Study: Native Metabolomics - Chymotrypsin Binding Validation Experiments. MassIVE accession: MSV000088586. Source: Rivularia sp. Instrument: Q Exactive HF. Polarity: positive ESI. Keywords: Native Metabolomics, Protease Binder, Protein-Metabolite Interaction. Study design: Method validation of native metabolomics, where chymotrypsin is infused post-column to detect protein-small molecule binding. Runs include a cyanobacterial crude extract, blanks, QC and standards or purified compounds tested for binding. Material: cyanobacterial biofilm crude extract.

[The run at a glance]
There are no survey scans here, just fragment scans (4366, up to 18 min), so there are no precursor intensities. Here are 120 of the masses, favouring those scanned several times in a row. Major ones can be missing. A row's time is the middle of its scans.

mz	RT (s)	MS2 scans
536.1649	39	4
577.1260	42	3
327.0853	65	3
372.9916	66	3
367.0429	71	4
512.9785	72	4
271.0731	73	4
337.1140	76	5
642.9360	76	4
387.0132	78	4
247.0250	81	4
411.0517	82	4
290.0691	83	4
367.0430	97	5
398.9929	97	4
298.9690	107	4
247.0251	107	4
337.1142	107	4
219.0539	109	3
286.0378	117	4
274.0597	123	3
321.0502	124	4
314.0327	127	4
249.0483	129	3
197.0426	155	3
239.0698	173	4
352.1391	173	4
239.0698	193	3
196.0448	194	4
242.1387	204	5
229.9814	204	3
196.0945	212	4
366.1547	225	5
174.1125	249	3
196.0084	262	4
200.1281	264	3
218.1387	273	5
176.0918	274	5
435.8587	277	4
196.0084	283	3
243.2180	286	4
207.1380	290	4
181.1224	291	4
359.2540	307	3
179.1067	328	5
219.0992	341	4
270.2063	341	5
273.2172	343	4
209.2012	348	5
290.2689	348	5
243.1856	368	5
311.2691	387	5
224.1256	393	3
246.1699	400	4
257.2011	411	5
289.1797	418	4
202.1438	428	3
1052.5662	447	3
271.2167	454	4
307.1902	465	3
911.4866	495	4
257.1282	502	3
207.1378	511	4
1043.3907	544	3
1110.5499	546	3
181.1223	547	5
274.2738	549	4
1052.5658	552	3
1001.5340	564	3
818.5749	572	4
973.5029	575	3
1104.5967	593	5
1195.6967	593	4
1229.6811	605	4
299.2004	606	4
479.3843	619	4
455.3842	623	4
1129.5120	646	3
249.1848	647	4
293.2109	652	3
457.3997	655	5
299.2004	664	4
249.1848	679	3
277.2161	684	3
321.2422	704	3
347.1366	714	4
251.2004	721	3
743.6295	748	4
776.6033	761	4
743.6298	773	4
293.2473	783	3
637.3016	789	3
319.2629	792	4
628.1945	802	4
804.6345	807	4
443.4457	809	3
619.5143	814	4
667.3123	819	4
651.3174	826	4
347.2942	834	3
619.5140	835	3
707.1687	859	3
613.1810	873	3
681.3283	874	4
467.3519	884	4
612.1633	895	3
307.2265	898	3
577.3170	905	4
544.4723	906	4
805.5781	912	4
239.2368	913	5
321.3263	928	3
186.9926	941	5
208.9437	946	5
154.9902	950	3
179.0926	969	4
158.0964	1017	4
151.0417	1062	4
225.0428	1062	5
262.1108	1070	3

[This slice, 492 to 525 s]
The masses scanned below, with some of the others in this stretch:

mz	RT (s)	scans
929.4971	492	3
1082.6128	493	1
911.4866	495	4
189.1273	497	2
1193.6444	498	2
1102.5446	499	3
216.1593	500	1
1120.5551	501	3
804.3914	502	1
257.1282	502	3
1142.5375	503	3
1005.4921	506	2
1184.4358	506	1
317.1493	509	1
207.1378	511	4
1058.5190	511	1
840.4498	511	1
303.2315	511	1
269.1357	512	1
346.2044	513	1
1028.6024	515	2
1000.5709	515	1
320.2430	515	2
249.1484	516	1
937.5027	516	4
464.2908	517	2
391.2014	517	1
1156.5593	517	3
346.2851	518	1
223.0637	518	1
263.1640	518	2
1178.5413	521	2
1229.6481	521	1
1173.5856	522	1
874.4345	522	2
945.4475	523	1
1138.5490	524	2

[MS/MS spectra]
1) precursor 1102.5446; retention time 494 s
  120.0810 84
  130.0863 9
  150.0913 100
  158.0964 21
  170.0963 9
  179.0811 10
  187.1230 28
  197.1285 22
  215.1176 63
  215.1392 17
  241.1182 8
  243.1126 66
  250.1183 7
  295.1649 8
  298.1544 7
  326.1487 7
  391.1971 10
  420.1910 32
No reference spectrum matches. Formula: undetermined. Low-mass fragments fit 158.0964 C11H12N+, 150.0913 C9H12NO+, 130.0863 C6H12NO2+, 120.0810 C8H10N+.

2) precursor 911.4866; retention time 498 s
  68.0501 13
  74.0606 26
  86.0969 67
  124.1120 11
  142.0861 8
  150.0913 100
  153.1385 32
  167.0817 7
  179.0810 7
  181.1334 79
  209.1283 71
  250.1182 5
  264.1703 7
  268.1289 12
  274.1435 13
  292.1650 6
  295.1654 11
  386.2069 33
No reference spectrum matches. Formula: undetermined. Low-mass fragments fit 167.0817 C8H11N2O2+, 150.0913 C9H12NO+, 124.1120 C8H14N+, 86.0969 C5H12N+, 74.0606 C3H8NO+, 68.0501 C4H6N+.

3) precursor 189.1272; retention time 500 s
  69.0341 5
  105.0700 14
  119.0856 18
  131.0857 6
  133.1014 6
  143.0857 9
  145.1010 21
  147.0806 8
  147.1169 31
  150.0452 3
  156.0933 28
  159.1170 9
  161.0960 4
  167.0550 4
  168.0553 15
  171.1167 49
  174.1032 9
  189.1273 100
The ion is C13H17O+.
Peak formulas, by exact mass:
- 189.1273 C13H17O+ (precursor)
- 171.1167 C13H15+ loss of H2O
- 161.0960 C11H13O+ loss of C2H4
- 159.1170 C12H15+ loss of CH2O
- 156.0933 C12H12+•
- 147.1169 C11H15+ loss of C2H2O
- 147.0806 C10H11O+ loss of C3H6
- 145.1010 C11H13+ loss of C2H4O
- 143.0857 C11H11+ loss of C2H6O
- 133.1014 C10H13+ loss of C3H4O
- 131.0857 C10H11+ loss of C3H6O
- 119.0856 C9H11+ loss of C4H6O
- 105.0700 C8H9+ loss of C5H8O
- 69.0341 C4H5O+

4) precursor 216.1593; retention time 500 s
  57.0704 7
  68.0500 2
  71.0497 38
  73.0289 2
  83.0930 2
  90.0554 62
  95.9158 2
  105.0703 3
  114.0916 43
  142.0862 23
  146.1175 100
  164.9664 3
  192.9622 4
C11H22NO3+; most likely C11H21NO3 as [M+H]+. No structure assigned.
Peak formulas, by exact mass:
- 146.1175 C7H16NO2+ loss of C4H6O
- 142.0862 C7H12NO2+ loss of C4H10O
- 114.0916 C6H12NO+
- 90.0554 C3H8NO2+
- 71.0497 C4H7O+
- 57.0704 C4H9+

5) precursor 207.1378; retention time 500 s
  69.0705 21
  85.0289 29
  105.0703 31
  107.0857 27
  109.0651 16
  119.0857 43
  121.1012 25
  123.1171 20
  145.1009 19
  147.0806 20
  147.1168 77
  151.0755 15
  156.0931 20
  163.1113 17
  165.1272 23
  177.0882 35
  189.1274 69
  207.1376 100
C13H19O2+; most likely C13H18O2 as [M+H]+. No structure assigned.
Candidates for C13H18O2 [M+H]+, with the chance of each:
- CC1=CCC2(O1)C(C)=CC(=O)CC2(C)C (0.05)
- 4-Oxo-b-ionone, CC(=O)C=CC1=C(C)C(=O)CCC1(C)C (0.05)
- 3,5,5-trimethyl-4-[(E)-3-oxobut-1-enyl]cyclohex-2-en-1-one, CC(=O)C=CC1C(C)=CC(=O)CC1(C)C (0.05)
- C=C1C=CCC(C)(C)C1(O)C=CC(C)=O (0.03)
- other (0.82)
Peak formulas, by exact mass:
- 207.1376 C13H19O2+ (precursor)
- 189.1274 C13H17O+ loss of H2O
- 165.1272 C11H17O+ loss of C2H2O
- 163.1113 C11H15O+ loss of C2H4O
- 156.0931 C12H12+•
- 151.0755 C9H11O2+ loss of C4H8
- 147.1168 C11H15+ loss of C2H4O2
- 147.0806 C10H11O+ loss of C3H8O
- 145.1009 C11H13+ loss of C2H6O2
- 123.1171 C9H15+ loss of C4H4O2
- 121.1012 C9H13+ loss of C4H6O2
- 119.0857 C9H11+ loss of C4H8O2
- 109.0651 C7H9O+ loss of C6H10O
- 107.0857 C8H11+
- 105.0703 C8H9+
- 85.0289 C4H5O2+
- 69.0705 C5H9+

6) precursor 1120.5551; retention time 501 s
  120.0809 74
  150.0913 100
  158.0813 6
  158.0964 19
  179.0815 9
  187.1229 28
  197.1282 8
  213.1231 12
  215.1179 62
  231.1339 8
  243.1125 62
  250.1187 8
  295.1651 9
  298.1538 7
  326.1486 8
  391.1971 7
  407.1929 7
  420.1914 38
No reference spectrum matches. Formula: undetermined. Low-mass fragments fit 158.0964 C11H12N+, 158.0813 C7H12NO3+, 150.0913 C9H12NO+, 120.0809 C8H10N+.

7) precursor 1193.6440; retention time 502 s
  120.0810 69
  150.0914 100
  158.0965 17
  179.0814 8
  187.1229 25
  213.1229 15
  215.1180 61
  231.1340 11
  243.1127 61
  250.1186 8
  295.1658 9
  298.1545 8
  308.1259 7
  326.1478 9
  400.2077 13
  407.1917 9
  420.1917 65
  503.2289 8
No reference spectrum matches. Formula: undetermined. Low-mass fragments fit 158.0965 C11H12N+, 150.0914 C9H12NO+, 120.0810 C8H10N+.

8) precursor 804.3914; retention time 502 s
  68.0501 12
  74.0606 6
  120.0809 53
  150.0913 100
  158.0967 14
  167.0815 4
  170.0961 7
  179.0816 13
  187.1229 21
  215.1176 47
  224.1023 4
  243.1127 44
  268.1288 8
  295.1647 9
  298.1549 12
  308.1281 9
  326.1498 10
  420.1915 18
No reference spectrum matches. Formula: undetermined. Low-mass fragments fit 158.0967 C11H12N+, 150.0913 C9H12NO+, 120.0809 C8H10N+, 74.0606 C3H8NO+, 68.0501 C4H6N+.

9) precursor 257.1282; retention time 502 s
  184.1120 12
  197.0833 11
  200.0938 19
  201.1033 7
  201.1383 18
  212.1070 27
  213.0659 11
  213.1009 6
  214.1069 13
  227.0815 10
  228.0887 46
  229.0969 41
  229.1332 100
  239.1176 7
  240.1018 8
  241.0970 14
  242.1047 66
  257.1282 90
The ion is C15H17N2O2+.
Peak formulas, by exact mass:
- 257.1282 C15H17N2O2+ (precursor)
- 242.1047 C14H14N2O2+•
- 241.0970 C14H13N2O2+ loss of CH4
- 240.1018 C15H14NO2+ loss of NH3
- 239.1176 C15H15N2O+ loss of H2O
- 229.1332 C14H17N2O+ loss of CO
- 229.0969 C13H13N2O2+ loss of C2H4
- 227.0815 C13H11N2O2+ loss of C2H6
- 213.0659 C12H9N2O2+ loss of C3H8
- 212.1070 C14H14NO+ loss of CH3NO
- 201.1383 C13H17N2+ loss of C2O2
- 201.1033 C12H13N2O+ loss of C3H4O
- 197.0833 C13H11NO+•
- 184.1120 C13H14N+ loss of C2H3NO2

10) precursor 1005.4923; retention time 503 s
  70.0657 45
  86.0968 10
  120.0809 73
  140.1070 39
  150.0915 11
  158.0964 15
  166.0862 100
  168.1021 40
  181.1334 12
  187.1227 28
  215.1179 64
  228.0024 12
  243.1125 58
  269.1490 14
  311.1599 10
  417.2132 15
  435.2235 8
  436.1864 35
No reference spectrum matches. Formula: undetermined. Low-mass fragments fit 158.0964 C11H12N+, 150.0915 C9H12NO+, 140.1070 C8H14NO+, 120.0809 C8H10N+, 86.0968 C5H12N+, 70.0657 C4H8N+.

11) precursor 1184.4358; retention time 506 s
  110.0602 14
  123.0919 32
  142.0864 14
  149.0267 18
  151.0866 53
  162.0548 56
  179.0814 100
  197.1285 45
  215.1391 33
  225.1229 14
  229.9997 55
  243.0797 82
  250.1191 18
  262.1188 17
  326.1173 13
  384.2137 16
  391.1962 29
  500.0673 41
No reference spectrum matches. Formula: undetermined. Low-mass fragments fit 151.0866 C8H11N2O+, 142.0864 C7H12NO2+, 123.0919 C7H11N2+, 110.0602 C6H8NO+.

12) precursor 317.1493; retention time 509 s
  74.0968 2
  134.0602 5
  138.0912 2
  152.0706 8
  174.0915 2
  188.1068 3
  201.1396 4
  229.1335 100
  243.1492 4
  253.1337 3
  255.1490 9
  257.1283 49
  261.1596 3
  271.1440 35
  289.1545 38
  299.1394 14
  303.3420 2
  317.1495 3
C17H21N2O4+; most likely C17H20N2O4 as [M+H]+. No structure assigned. Class: Tetrapyrroles and derivatives.
Candidates for C17H20N2O4 [M+H]+, with the chance of each:
- CCC1=C(C)C(=O)NC1=Cc1[nH]c(C=O)c(CCC(=O)O)c1C (in silico) (0.11)
- CCC1=C(C)C(=Cc2[nH]c(C=O)c(CCC(=O)O)c2C)NC1=O (in silico) (0.05)
- other (0.84)
Peak formulas, by exact mass:
- 317.1495 C17H21N2O4+ (precursor)
- 299.1394 C17H19N2O3+ loss of H2O
- 289.1545 C16H21N2O3+ loss of CO
- 271.1440 C16H19N2O2+ loss of CH2O2
- 257.1283 C15H17N2O2+ loss of C2H4O2
- 255.1490 C16H19N2O+ loss of CH2O3
- 229.1335 C14H17N2O+ loss of C3H4O3
- 152.0706 C8H10NO2+
- 134.0602 C8H8NO+

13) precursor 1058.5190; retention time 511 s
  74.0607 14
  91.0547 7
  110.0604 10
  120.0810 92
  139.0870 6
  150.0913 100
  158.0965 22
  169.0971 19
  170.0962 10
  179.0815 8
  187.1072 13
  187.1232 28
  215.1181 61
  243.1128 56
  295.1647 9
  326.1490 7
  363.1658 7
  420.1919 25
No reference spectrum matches. Formula: undetermined. Low-mass fragments fit 158.0965 C11H12N+, 150.0913 C9H12NO+, 139.0870 C7H11N2O+, 120.0810 C8H10N+, 110.0604 C6H8NO+, 91.0547 C7H7+, 74.0607 C3H8NO+.

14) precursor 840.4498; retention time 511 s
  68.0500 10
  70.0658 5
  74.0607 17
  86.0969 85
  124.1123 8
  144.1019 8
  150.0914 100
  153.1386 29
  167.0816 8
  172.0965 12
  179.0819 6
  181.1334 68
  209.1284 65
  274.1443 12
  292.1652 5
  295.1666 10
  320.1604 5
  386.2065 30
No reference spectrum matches. Formula: undetermined. Low-mass fragments fit 167.0816 C8H11N2O2+, 153.1386 C9H17N2+, 150.0914 C9H12NO+, 144.1019 C7H14NO2+, 124.1123 C8H14N+, 86.0969 C5H12N+, 74.0607 C3H8NO+, 68.0500 C4H6N+.

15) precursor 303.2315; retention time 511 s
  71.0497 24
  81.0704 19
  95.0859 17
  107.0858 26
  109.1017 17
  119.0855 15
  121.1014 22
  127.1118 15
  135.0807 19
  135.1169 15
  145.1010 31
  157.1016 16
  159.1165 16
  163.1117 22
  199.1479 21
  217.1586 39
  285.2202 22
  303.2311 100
The ion is C20H31O2+.
Peak formulas, by exact mass:
- 303.2311 C20H31O2+ (precursor)
- 217.1586 C15H21O+ loss of C5H10O
- 199.1479 C15H19+
- 163.1117 C11H15O+
- 159.1165 C12H15+
- 157.1016 C12H13+
- 145.1010 C11H13+
- 135.1169 C10H15+
- 135.0807 C9H11O+
- 127.1118 C8H15O+
- 121.1014 C9H13+
- 119.0855 C9H11+
- 109.1017 C8H13+
- 107.0858 C8H11+
- 95.0859 C7H11+
- 81.0704 C6H9+
- 71.0497 C4H7O+

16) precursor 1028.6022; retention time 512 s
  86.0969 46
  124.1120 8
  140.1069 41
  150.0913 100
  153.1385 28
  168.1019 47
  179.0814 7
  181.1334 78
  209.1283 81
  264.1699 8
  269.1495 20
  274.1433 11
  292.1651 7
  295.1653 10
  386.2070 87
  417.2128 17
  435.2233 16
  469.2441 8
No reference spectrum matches. Formula: undetermined. Low-mass fragments fit 153.1385 C9H17N2+, 150.0913 C9H12NO+, 140.1069 C8H14NO+, 124.1120 C8H14N+, 86.0969 C5H12N+.

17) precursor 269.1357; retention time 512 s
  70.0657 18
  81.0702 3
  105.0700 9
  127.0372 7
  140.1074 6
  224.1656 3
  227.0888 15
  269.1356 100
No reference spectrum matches. Formula: undetermined. Losses from the precursor: C3H6 to 227.0888. Low-mass fragments fit 105.0700 C8H9+, 81.0702 C6H9+, 70.0657 C4H8N+.

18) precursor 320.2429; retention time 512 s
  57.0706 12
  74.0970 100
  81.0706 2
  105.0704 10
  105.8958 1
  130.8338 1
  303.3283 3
Ion formula probably C16H34NO5+.
Peak formulas, by exact mass:
- 105.0704 C8H9+
- 74.0970 C4H12N+
- 57.0706 C4H9+

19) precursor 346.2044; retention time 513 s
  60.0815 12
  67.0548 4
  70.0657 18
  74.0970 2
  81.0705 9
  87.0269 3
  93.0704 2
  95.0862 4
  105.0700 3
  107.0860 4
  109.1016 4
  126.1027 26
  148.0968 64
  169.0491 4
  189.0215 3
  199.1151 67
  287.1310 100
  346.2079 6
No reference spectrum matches. Ranked ion formulas (unconfirmed): C17H32NO4S+ 0.83. Top candidate: [M+H]+ of C17H31NO4S. Under C17H32NO4S+: fragment formulas: 287.1310 C14H23O4S+, 199.1151 C11H19OS+, 148.0968 C6H14NO3+, 107.0860 C8H11+, 95.0862 C7H11+, 81.0705 C6H9+, 70.0657 C4H8N+, 67.0548 C5H7+, 60.0815 C3H10N+. Losses from the precursor: C3H9N to 287.1310.

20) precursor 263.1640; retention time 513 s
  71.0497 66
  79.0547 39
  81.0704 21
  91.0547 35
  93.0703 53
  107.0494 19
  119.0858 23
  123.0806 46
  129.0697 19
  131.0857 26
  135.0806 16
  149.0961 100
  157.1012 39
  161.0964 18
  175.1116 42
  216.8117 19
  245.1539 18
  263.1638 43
The ion is C16H23O3+.
Peak formulas, by exact mass:
- 263.1638 C16H23O3+ (precursor)
- 245.1539 C16H21O2+ loss of H2O
- 175.1116 C12H15O+ loss of C4H8O2
- 161.0964 C11H13O+
- 157.1012 C12H13+
- 149.0961 C10H13O+
- 135.0806 C9H11O+
- 131.0857 C10H11+
- 129.0697 C10H9+
- 123.0806 C8H11O+
- 119.0858 C9H11+
- 107.0494 C7H7O+
- 93.0703 C7H9+
- 91.0547 C7H7+
- 81.0704 C6H9+
- 79.0547 C6H7+
- 71.0497 C4H7O+

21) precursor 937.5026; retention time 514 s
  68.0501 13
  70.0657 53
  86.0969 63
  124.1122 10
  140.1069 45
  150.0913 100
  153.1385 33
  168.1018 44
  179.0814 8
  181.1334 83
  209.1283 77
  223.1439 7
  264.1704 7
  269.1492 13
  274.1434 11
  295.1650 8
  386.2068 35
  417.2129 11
Ion formula probably C47H69N8O12+.
Peak formulas, by exact mass:
- 417.2129 C20H33O9+
- 274.1434 C14H18N4O2+•
- 269.1492 C11H19N5O3+•
- 223.1439 C12H19N2O2+
- 209.1283 C11H17N2O2+
- 181.1334 C10H17N2O+
- 179.0814 C9H11N2O2+
- 168.1018 C9H14NO2+
- 153.1385 C9H17N2+
- 150.0913 C9H12NO+
- 140.1069 C8H14NO+
- 124.1122 C8H14N+
- 86.0969 C5H12N+
- 70.0657 C4H8N+
- 68.0501 C4H6N+

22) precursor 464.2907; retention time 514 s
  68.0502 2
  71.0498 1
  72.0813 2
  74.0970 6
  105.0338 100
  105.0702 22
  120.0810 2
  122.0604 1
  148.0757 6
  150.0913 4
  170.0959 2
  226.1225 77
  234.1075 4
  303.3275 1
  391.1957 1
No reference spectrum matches. Formula: undetermined. Low-mass fragments fit 148.0757 C9H10NO+, 105.0702 C8H9+, 74.0970 C4H12N+.

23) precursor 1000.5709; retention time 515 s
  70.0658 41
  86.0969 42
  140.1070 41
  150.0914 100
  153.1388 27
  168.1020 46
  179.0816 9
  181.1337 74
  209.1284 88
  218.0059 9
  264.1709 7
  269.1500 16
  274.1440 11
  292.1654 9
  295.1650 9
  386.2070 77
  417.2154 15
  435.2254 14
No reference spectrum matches. Formula: undetermined. Low-mass fragments fit 153.1388 C9H17N2+, 150.0914 C9H12NO+, 140.1070 C8H14NO+, 86.0969 C5H12N+, 70.0658 C4H8N+.

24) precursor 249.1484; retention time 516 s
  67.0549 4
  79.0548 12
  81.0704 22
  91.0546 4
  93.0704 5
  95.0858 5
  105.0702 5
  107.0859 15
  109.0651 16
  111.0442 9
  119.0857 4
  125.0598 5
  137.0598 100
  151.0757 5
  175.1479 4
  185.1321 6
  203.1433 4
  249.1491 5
C15H21O3+; most likely C15H20O3 as [M+H]+. No structure assigned.
Peak formulas, by exact mass:
- 249.1491 C15H21O3+ (precursor)
- 203.1433 C14H19O+ loss of CH2O2
- 185.1321 C14H17+ loss of CH2O2 + H2O
- 151.0757 C9H11O2+ loss of C6H10O
- 137.0598 C8H9O2+
- 125.0598 C7H9O2+
- 111.0442 C6H7O2+
- 109.0651 C7H9O+
- 107.0859 C8H11+
- 105.0702 C8H9+
- 95.0858 C7H11+
- 93.0704 C7H9+
- 91.0546 C7H7+
- 81.0704 C6H9+
- 79.0548 C6H7+
- 67.0549 C5H7+

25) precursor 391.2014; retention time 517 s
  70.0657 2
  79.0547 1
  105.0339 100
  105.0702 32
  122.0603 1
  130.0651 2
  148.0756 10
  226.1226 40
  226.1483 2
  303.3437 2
Formula only (level 4): C24H26N2O3, [M+H]+.
Peak formulas, by exact mass:
- 226.1226 C15H16NO+
- 148.0756 C9H10NO+
- 105.0702 C8H9+
- 105.0339 C7H5O+

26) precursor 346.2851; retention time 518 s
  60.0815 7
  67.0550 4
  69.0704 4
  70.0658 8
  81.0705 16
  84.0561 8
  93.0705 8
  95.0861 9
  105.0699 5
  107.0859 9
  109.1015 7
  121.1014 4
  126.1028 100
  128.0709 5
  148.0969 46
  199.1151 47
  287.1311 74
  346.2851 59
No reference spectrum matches. Formula: undetermined. Low-mass fragments fit 128.0709 C6H10NO2+, 126.1028 C6H12N3+, 109.1015 C8H13+, 107.0859 C8H11+, 105.0699 C8H9+, 95.0861 C7H11+, 93.0705 C7H9+, 84.0561 C3H6N3+, 81.0705 C6H9+.

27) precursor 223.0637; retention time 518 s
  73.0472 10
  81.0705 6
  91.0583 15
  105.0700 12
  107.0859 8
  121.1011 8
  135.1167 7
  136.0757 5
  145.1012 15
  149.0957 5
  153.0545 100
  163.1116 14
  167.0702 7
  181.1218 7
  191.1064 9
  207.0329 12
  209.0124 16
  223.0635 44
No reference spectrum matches. Formula: undetermined. Low-mass fragments fit 136.0757 C8H10NO+, 107.0859 C8H11+, 105.0700 C8H9+, 81.0705 C6H9+.

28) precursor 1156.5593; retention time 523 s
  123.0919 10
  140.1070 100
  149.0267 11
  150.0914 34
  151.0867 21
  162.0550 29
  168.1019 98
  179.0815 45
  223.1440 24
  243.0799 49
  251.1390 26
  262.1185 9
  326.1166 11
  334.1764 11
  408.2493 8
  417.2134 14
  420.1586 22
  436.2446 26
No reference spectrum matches. Formula: undetermined. Low-mass fragments fit 151.0867 C8H11N2O+, 150.0914 C9H12NO+, 140.1070 C8H14NO+, 123.0919 C7H11N2+.

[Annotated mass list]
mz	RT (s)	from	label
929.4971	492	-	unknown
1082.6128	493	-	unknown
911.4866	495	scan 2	unknown
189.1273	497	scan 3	C13H17O+
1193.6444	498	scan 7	unknown
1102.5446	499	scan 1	unknown
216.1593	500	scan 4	probably C11H21NO3 [M+H]+
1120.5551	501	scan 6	unknown
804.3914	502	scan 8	unknown
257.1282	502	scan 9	C15H17N2O2+
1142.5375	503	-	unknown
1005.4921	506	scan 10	unknown
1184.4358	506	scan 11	unknown
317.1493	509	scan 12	probably C17H20N2O4 [M+H]+
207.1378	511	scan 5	probably C13H18O2 [M+H]+
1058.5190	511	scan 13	unknown
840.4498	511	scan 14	unknown
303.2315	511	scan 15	C20H31O2+
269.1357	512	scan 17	unknown
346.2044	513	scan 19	unknown
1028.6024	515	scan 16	unknown
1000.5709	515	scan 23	unknown
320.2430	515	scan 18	tentatively C16H34NO5+
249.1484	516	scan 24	probably C15H20O3 [M+H]+
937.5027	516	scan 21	tentatively C47H69N8O12+
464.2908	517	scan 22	unknown
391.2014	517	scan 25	probably C24H26N2O3 [M+H]+
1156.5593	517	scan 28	unknown
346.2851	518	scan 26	unknown
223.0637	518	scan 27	unknown
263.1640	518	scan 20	C16H23O3+
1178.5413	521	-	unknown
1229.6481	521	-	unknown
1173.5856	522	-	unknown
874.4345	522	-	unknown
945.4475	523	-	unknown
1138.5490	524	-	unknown